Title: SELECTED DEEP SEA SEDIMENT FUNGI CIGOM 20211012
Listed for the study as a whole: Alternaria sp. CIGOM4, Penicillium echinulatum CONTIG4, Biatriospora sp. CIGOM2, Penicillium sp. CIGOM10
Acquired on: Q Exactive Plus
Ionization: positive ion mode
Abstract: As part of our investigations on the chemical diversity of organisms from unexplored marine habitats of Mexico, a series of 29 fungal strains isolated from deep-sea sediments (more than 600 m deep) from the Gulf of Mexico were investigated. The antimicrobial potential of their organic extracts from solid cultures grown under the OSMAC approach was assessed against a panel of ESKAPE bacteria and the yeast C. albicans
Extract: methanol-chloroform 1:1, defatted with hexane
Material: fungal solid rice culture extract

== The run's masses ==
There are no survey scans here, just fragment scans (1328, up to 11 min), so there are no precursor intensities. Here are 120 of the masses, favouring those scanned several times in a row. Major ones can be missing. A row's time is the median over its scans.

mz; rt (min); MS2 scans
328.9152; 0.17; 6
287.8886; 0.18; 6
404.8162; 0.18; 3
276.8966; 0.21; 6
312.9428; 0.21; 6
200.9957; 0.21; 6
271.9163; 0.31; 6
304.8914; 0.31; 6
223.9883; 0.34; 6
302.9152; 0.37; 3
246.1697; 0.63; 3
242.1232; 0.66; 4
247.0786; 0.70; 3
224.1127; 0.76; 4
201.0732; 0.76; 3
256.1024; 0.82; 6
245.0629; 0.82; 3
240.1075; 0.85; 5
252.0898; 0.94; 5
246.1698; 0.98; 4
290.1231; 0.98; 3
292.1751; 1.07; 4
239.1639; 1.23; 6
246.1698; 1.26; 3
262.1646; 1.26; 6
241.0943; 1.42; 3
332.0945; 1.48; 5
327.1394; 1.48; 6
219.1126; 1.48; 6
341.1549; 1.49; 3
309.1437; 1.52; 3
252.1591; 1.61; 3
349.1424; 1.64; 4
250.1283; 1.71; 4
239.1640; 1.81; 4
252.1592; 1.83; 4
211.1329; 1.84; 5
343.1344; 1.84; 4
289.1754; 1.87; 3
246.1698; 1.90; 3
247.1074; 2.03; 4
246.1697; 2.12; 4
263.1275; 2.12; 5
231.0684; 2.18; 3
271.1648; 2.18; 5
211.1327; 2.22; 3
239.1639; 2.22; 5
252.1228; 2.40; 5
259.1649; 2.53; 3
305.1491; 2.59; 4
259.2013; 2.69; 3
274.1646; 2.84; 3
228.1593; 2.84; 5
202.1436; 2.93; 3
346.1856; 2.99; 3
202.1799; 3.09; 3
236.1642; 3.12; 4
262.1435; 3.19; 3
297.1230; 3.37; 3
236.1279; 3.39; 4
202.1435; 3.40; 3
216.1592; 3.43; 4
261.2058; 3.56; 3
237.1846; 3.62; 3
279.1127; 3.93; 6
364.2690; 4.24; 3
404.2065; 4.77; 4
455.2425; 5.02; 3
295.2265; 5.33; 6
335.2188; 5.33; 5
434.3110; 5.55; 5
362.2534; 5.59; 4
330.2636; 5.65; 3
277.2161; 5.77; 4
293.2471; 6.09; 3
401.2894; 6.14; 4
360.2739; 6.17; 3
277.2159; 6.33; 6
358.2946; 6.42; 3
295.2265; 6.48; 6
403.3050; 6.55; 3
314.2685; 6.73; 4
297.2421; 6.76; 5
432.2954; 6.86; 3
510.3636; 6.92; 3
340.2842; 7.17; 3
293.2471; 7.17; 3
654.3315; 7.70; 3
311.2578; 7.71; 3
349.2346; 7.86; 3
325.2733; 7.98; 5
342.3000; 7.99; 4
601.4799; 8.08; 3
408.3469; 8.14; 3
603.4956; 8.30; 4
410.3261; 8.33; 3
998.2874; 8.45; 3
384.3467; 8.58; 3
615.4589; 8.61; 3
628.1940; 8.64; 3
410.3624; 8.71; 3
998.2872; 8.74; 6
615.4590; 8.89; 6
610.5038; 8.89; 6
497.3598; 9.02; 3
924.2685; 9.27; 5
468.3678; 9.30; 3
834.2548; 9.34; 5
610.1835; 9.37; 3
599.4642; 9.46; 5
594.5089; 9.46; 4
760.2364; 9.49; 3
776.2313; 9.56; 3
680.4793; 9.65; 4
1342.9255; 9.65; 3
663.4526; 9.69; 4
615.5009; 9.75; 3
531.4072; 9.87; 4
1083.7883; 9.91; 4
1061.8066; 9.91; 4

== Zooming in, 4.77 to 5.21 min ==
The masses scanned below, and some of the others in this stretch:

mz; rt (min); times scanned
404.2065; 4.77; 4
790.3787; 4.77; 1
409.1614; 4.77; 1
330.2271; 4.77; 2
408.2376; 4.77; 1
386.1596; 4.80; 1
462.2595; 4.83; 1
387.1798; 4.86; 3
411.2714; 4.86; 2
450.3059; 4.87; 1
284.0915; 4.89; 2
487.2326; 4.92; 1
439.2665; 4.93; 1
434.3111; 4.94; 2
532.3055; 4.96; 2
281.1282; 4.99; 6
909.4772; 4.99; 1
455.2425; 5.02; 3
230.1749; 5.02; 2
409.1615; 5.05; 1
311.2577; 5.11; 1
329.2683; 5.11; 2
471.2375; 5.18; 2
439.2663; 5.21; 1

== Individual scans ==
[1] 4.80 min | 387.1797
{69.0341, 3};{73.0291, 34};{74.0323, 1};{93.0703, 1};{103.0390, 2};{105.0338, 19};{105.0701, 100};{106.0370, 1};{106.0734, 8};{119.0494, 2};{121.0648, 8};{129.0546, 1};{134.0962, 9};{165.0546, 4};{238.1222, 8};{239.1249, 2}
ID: [M+H]+ of C22H26O6; best candidate, uncertain: Cc1ccc(C2OC3COC(c4ccc(C)cc4)OC3C(C(O)CO)O2)cc1. Confidence 0.59.
Candidates for C22H26O6 [M+H]+, with the chance of each: Cc1ccc(C2OC3COC(c4ccc(C)cc4)OC3C(C(O)CO)O2)cc1, p=59%; Cc1ccc(C2OC3COC(c4ccccc4C)OC3C(C(O)CO)O2)cc1, p=8%; Cc1cccc(C2OC3COC(c4cccc(C)c4)OC3C(C(O)CO)O2)c1, p=7%; none of these, p=26%
Peak formulas, by exact mass: m/z 73.0291 C3H5O2+; m/z 105.0338 C7H5O+; m/z 105.0701 C8H9+; m/z 121.0648 C8H9O+

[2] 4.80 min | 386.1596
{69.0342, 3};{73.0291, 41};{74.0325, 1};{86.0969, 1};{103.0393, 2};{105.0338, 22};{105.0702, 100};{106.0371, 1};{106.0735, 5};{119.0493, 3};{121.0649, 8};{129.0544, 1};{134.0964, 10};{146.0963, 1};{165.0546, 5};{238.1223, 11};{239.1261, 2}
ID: Tentative composition C21H24NO6+. Confidence 0.74.
Peak formulas, by exact mass: m/z 73.0291 C3H5O2+; m/z 105.0338 C7H5O+; m/z 105.0702 C8H9+; m/z 121.0649 C8H9O+; m/z 134.0964 C9H12N+; m/z 165.0546 C9H9O3+; m/z 238.1223 C16H16NO+

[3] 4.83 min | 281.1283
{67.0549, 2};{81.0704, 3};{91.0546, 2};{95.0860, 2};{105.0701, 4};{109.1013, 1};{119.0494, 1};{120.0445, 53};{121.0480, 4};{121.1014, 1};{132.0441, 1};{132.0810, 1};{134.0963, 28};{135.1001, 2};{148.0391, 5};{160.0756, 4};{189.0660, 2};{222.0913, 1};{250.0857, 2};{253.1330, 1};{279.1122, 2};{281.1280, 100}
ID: [M+H]+ of C17H16N2O2. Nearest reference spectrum cyclopeptine, CN1C(=O)c2ccccc2N=C(O)C1Cc1ccccc1; the fit is partial, so an isomer is as likely.
Peak formulas, by exact mass: m/z 91.0546 C7H7+; m/z 120.0445 C7H6NO+; m/z 132.0441 C8H6NO+; m/z 134.0963 C9H12N+; m/z 148.0391 C8H6NO2+; m/z 160.0756 C10H10NO+; m/z 189.0660 C10H9N2O2+; m/z 222.0913 C15H12NO+; m/z 250.0857 C16H12NO2+; m/z 281.1280 precursor

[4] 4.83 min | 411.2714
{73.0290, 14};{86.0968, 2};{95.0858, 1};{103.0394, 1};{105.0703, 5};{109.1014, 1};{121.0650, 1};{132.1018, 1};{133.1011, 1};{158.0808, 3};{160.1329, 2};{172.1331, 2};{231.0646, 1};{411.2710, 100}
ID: Small ions: 172.1331 C9H18NO2+, 132.1018 C6H14NO2+, 121.0650 C8H9O+, 105.0703 C8H9+, 103.0394 C4H7O3+, 86.0968 C5H12N+.

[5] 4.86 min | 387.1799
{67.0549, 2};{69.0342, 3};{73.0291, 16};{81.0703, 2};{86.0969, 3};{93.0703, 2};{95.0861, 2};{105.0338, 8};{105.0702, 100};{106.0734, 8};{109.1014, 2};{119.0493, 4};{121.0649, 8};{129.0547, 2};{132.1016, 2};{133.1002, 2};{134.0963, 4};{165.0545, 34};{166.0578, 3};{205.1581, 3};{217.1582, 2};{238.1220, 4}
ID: C22H27O6+; most likely C22H26O6 as [M+H]+. No structure assigned. Confidence 0.83.
Candidates for C22H26O6 [M+H]+, with the chance of each: Cc1ccc(C2OC3COC(c4ccc(C)cc4)OC3C(C(O)CO)O2)cc1, p=45%; Cc1ccc(C2OCC(C3OC(c4ccc(C)cc4)OC3C(O)CO)O2)cc1, p=5%; Cc1ccccc1C1OC2COC(c3ccccc3C)OC2C(C(O)CO)O1, p=4%; none of these, p=46%
Peak formulas, by exact mass: m/z 73.0291 C3H5O2+; m/z 105.0338 C7H5O+; m/z 105.0702 C8H9+; m/z 121.0649 C8H9O+; m/z 165.0545 C9H9O3+

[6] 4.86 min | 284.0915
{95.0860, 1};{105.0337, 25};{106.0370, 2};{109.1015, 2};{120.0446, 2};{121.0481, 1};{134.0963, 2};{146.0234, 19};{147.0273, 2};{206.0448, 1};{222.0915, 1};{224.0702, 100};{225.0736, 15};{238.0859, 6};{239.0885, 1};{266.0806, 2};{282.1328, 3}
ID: C16H14NO4+; most likely C16H13NO4 as [M+H]+. No structure assigned. Confidence 0.98.
Peak formulas, by exact mass: m/z 105.0337 C7H5O+; m/z 224.0702 C14H10NO2+; m/z 238.0859 C15H12NO2+

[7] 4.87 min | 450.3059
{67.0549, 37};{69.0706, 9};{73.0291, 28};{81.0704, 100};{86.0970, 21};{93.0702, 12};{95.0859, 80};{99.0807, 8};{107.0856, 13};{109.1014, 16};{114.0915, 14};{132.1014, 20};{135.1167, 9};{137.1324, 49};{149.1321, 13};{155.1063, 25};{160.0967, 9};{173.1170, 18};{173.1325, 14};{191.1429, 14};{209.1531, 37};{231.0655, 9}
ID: Formula candidates: C22H44NO8+, score 0.58. Assuming C22H44NO8+: peaks explained: 209.1531 C13H21O2+, 191.1429 C13H19O+, 173.1325 C13H17+, 173.1170 C9H17O3+, 160.0967 C7H14NO3+, 155.1063 C9H15O2+, 149.1321 C11H17+, 137.1324 C10H17+, 109.1014 C8H13+, 107.0856 C8H11+, 99.0807 C6H11O+, 95.0859 C7H11+, 93.0702 C7H9+, 81.0704 C6H9+, 73.0291 C3H5O2+, 69.0706 C5H9+, 67.0549 C5H7+.

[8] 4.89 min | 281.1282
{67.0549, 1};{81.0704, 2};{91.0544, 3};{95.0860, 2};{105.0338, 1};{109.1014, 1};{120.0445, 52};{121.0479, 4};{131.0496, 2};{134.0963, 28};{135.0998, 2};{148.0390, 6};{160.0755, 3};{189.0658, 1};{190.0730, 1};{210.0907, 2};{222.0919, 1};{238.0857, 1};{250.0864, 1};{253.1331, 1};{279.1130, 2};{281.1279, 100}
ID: [M+H]+ of C17H16N2O2. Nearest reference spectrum cyclopeptine, c1ccccc1CC1C(O)=Nc2ccccc2C(=O)N1C; the fit is partial, so an isomer is as likely.
Peak formulas, by exact mass: m/z 91.0544 C7H7+; m/z 120.0445 C7H6NO+; m/z 131.0496 C9H7O+; m/z 134.0963 C9H12N+; m/z 148.0390 C8H6NO2+; m/z 160.0755 C10H10NO+; m/z 189.0658 C10H9N2O2+; m/z 222.0919 C15H12NO+; m/z 238.0857 C15H12NO2+; m/z 250.0864 C16H12NO2+; m/z 253.1331 C16H17N2O+; m/z 281.1279 precursor

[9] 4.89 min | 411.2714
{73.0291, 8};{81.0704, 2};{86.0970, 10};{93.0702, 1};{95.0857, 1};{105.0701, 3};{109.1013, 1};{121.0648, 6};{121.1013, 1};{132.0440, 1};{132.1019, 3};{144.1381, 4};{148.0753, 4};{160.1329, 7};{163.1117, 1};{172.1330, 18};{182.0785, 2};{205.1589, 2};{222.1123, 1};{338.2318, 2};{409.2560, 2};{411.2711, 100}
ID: Small ions: 172.1330 C9H18NO2+, 163.1117 C11H15O+, 144.1381 C8H18NO+, 132.1019 C6H14NO2+, 121.0648 C8H9O+, 109.1013 C8H13+, 105.0701 C8H9+, 95.0857 C7H11+, 93.0702 C7H9+, 86.0970 C5H12N+, 81.0704 C6H9+.

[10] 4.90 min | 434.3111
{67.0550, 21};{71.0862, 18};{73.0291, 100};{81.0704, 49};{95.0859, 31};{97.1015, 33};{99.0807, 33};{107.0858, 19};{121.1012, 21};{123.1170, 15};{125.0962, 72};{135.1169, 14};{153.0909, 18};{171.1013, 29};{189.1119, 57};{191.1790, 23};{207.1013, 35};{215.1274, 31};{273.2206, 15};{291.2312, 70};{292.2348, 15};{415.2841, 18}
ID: Small ions: 171.1013 C9H15O3+, 125.0962 C8H13O+, 123.1170 C9H15+, 107.0858 C8H11+, 99.0807 C6H11O+, 97.1015 C7H13+, 95.0859 C7H11+, 81.0704 C6H9+.

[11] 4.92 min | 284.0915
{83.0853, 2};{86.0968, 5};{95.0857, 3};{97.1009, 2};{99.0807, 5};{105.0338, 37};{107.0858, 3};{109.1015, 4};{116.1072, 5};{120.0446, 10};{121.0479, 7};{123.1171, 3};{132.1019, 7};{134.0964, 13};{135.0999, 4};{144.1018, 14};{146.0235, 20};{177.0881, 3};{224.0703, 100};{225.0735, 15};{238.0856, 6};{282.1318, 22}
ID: C16H14NO4+; most likely C16H13NO4 as [M+H]+. No structure assigned. Confidence 0.97.
Peak formulas, by exact mass: m/z 105.0338 C7H5O+; m/z 120.0446 C7H6NO+; m/z 224.0703 C14H10NO2+

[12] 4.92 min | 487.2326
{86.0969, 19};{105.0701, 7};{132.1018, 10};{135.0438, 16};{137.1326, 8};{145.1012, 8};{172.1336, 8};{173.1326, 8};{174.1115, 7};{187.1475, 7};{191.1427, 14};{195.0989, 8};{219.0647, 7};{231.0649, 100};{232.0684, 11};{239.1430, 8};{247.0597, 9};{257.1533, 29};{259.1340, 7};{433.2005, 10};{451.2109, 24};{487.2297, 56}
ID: Small ions: 173.1326 C13H17+, 172.1336 C9H18NO2+, 145.1012 C11H13+, 137.1326 C10H17+, 132.1018 C6H14NO2+, 105.0701 C8H9+, 86.0969 C5H12N+.

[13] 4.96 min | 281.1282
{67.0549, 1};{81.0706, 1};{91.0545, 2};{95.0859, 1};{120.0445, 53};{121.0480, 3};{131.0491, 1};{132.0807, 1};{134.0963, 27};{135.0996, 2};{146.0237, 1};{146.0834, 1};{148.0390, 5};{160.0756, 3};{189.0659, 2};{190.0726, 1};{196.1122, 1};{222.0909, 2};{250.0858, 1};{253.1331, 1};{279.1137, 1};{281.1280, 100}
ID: [M+H]+, C17H16N2O2, CN1C(=O)c2ccccc2N=C(O)C1Cc1ccccc1, cyclopeptine [level 2] No standard was run, so an isomer is possible.
Peak formulas, by exact mass: m/z 91.0545 C7H7+ benzyl/tropylium; m/z 120.0445 C7H6NO+; m/z 131.0491 C9H7O+; m/z 132.0807 C9H10N+; m/z 134.0963 C9H12N+; m/z 148.0390 C8H6NO2+; m/z 160.0756 C10H10NO+; m/z 189.0659 C10H9N2O2+ (piece *C1C(O)=Nc2ccccc2C(=O)N1C); m/z 196.1122 C14H14N+; m/z 222.0909 C15H12NO+; m/z 250.0858 C16H12NO2+; m/z 253.1331 C16H17N2O+; m/z 281.1280 precursor

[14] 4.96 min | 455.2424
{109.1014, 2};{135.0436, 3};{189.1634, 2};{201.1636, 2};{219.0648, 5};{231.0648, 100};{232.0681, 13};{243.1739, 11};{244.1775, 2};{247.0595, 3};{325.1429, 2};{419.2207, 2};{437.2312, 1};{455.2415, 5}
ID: Ion formula C27H35O6+; adduct and structure open. Confidence 0.99.
Peak formulas, by exact mass: m/z 219.0648 C12H11O4+; m/z 231.0648 C13H11O4+; m/z 243.1739 C17H23O+; m/z 455.2415 precursor

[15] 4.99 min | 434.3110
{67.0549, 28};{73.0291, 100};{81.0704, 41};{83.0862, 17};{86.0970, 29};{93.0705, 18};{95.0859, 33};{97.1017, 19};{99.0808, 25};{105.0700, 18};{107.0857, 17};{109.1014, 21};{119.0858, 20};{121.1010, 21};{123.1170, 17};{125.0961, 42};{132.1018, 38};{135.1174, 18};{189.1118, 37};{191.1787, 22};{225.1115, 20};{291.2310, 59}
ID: Small ions: 132.1018 C6H14NO2+, 125.0961 C8H13O+, 123.1170 C9H15+, 119.0858 C9H11+, 109.1014 C8H13+, 107.0857 C8H11+, 105.0700 C8H9+, 99.0808 C6H11O+, 97.1017 C7H13+, 95.0859 C7H11+, 93.0705 C7H9+, 86.0970 C5H12N+, 81.0704 C6H9+.

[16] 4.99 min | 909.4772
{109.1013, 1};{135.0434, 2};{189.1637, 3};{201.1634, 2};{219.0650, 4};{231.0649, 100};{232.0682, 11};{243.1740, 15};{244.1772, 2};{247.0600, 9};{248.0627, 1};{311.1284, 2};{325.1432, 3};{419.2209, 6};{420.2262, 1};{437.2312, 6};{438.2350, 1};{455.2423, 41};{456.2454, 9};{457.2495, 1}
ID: C54H69O12+; most likely C27H34O6 as [2M+H]+. No structure assigned. This ion alone may not settle the call. Confidence 0.81.
Peak formulas, by exact mass: m/z 219.0650 C12H11O4+; m/z 231.0649 C13H11O4+; m/z 243.1740 C17H23O+; m/z 247.0600 C13H11O5+; m/z 455.2423 C27H35O6+

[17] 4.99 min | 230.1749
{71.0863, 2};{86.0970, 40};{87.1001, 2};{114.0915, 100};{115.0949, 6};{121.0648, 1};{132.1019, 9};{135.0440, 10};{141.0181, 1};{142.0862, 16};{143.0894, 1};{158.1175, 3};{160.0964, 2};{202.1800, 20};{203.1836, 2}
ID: C12H24NO3+; most likely C12H23NO3 as [M+H]+. No structure assigned. Confidence 0.99. Class: Carboxylic acids and derivatives.
Peak formulas, by exact mass: m/z 86.0970 C5H12N+; m/z 114.0915 C6H12NO+; m/z 132.1019 C6H14NO2+; m/z 142.0862 C7H12NO2+; m/z 202.1800 C11H24NO2+

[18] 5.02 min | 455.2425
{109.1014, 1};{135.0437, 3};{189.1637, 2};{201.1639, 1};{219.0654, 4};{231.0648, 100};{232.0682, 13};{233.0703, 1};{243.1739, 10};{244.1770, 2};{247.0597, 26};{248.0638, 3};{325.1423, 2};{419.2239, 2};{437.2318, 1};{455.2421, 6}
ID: Appears at about the same time as scan 16, and together they fit one molecule, C27H34O6, as [2M+H]+ there and [M+H]+ here. That would make the ion C27H35O6+.
Peak formulas, by exact mass: m/z 219.0654 C12H11O4+; m/z 231.0648 C13H11O4+; m/z 243.1739 C17H23O+; m/z 247.0597 C13H11O5+; m/z 455.2421 precursor

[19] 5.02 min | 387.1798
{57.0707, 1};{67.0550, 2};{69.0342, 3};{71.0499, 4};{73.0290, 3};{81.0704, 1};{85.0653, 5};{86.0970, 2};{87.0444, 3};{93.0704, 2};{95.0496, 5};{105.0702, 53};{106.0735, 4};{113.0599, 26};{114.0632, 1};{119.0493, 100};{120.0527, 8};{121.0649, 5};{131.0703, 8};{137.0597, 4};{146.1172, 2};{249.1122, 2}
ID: C22H27O6+; most likely C22H26O6 as [M+H]+. No structure assigned. Confidence 0.98.
Peak formulas, by exact mass: m/z 85.0653 C5H9O+; m/z 95.0496 C6H7O+; m/z 105.0702 C8H9+; m/z 113.0599 C6H9O2+; m/z 119.0493 C8H7O+; m/z 121.0649 C8H9O+; m/z 131.0703 C6H11O3+; m/z 137.0597 C8H9O2+

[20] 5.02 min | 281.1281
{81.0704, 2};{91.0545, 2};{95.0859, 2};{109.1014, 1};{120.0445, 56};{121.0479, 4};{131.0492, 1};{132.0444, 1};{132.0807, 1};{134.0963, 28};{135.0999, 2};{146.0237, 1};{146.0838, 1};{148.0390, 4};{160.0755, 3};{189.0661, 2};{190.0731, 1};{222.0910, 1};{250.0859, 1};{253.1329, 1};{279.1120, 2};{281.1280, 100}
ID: Putatively cyclopeptine (C17H16N2O2, [M+H]+): CN1C(=O)c2ccccc2N=C(O)C1Cc1ccccc1.
Peak formulas, by exact mass: m/z 91.0545 C7H7+ benzyl/tropylium; m/z 120.0445 C7H6NO+; m/z 131.0492 C9H7O+; m/z 132.0444 C8H6NO+; m/z 134.0963 C9H12N+; m/z 148.0390 C8H6NO2+; m/z 160.0755 C10H10NO+; m/z 189.0661 C10H9N2O2+ (piece *C1C(O)=Nc2ccccc2C(=O)N1C); m/z 222.0910 C15H12NO+; m/z 250.0859 C16H12NO2+; m/z 281.1280 precursor

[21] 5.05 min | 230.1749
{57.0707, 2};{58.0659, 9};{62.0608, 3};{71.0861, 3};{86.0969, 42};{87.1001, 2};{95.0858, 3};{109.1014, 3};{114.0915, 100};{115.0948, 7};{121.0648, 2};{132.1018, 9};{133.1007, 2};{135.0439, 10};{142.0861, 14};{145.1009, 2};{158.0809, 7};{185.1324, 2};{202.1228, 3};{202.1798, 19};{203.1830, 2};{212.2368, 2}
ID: C12H24NO3+; most likely C12H23NO3 as [M+H]+. No structure assigned. Confidence 0.98.
Peak formulas, by exact mass: m/z 58.0659 C3H8N+; m/z 86.0969 C5H12N+; m/z 114.0915 C6H12NO+; m/z 132.1018 C6H14NO2+; m/z 142.0861 C7H12NO2+; m/z 158.0809 C7H12NO3+; m/z 202.1798 C11H24NO2+

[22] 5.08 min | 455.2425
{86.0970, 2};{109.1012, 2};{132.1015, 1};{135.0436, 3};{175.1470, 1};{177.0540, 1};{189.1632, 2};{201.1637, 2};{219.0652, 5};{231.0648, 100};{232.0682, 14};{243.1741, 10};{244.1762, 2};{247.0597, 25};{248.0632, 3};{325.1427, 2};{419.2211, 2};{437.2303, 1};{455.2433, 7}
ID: Appears at about the same time as scan 16, and together they fit one molecule, C27H34O6, as [2M+H]+ there and [M+H]+ here. So this ion is probably C27H35O6+.
Peak formulas, by exact mass: m/z 219.0652 C12H11O4+; m/z 231.0648 C13H11O4+; m/z 243.1741 C17H23O+; m/z 247.0597 C13H11O5+; m/z 455.2433 precursor

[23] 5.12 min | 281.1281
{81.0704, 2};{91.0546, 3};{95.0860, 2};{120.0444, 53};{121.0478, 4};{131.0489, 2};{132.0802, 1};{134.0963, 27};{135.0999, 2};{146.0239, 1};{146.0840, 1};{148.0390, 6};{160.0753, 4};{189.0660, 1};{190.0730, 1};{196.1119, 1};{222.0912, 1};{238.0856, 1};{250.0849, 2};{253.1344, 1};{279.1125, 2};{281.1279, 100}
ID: [M+H]+ of cyclopeptine (C17H16N2O2); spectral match. CN1C(=O)c2ccccc2N=C(O)C1Cc1ccccc1.
Peak formulas, by exact mass: m/z 91.0546 C7H7+ benzyl/tropylium; m/z 120.0444 C7H6NO+; m/z 131.0489 C9H7O+; m/z 134.0963 C9H12N+; m/z 148.0390 C8H6NO2+; m/z 160.0753 C10H10NO+; m/z 189.0660 C10H9N2O2+ (piece *C1C(O)=Nc2ccccc2C(=O)N1C); m/z 196.1119 C14H14N+; m/z 222.0912 C15H12NO+; m/z 238.0856 C15H12NO2+; m/z 253.1344 C16H17N2O+; m/z 281.1279 precursor

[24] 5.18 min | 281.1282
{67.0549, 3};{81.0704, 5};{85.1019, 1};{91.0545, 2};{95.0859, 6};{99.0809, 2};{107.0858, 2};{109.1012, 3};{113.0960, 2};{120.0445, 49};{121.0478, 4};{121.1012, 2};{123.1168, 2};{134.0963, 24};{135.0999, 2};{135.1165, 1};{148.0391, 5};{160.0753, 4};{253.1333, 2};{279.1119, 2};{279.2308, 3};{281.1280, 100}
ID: Tentative: cyclopeptine (C17H16N2O2, [M+H]+), CN1C(=O)c2ccccc2N=C(O)C1Cc1ccccc1, or a close isomer.
Peak formulas, by exact mass: m/z 91.0545 C7H7+; m/z 120.0445 C7H6NO+; m/z 134.0963 C9H12N+; m/z 148.0391 C8H6NO2+; m/z 160.0753 C10H10NO+; m/z 281.1280 precursor

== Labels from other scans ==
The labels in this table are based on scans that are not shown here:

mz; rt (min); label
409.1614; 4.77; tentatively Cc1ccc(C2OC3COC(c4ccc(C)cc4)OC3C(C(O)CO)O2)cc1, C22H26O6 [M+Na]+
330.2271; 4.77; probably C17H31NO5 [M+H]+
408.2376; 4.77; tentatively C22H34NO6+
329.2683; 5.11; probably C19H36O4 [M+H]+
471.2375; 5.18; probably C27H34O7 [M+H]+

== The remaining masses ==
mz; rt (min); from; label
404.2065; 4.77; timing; probably [M+NH4]+ of the molecule that gives 409.1614 (C22H26O6)
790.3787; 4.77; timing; probably [2M+NH4]+ of the molecule that gives 409.1614 (C22H26O6)
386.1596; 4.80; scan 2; tentatively C21H24NO6+
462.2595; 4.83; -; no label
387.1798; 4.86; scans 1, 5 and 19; tentatively Cc1ccc(C2OC3COC(c4ccc(C)cc4)OC3C(C(O)CO)O2)cc1, C22H26O6 [M+H]+
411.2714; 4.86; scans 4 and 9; no label
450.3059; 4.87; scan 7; no label
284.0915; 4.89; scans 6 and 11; probably C16H13NO4 [M+H]+
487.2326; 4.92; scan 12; no label
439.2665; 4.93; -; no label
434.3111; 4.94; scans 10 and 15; no label
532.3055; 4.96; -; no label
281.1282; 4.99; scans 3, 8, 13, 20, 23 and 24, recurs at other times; putatively cyclopeptine, C17H16N2O2 [M+H]+ (perhaps background, or a peak's tail)
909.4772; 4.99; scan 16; probably C27H34O6 [2M+H]+
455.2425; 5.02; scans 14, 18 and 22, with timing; probably [M+H]+ of the molecule that gives 909.4772 (C27H34O6)
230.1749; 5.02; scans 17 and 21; probably C12H23NO3 [M+H]+
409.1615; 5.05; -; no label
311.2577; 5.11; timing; probably [M+H-H2O]+ of the molecule that gives 329.2683 (C19H36O4)
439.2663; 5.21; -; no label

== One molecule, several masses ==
- At 4.77 min, 3 masses probably come from one molecule, tentatively Cc1ccc(C2OC3COC(c4ccc(C)cc4)OC3C(C(O)CO)O2)cc1 (C22H26O6): 409.1614 [M+Na]+, 404.2065 [M+NH4]+ and 790.3787 [2M+NH4]+.
- At 4.99 min, 2 masses probably come from one molecule, C27H34O6: 909.4772 [2M+H]+ and 455.2425 [M+H]+.
- At 5.11 min, 2 masses probably come from one molecule, C19H36O4: 329.2683 [M+H]+ and 311.2577 [M+H-H2O]+.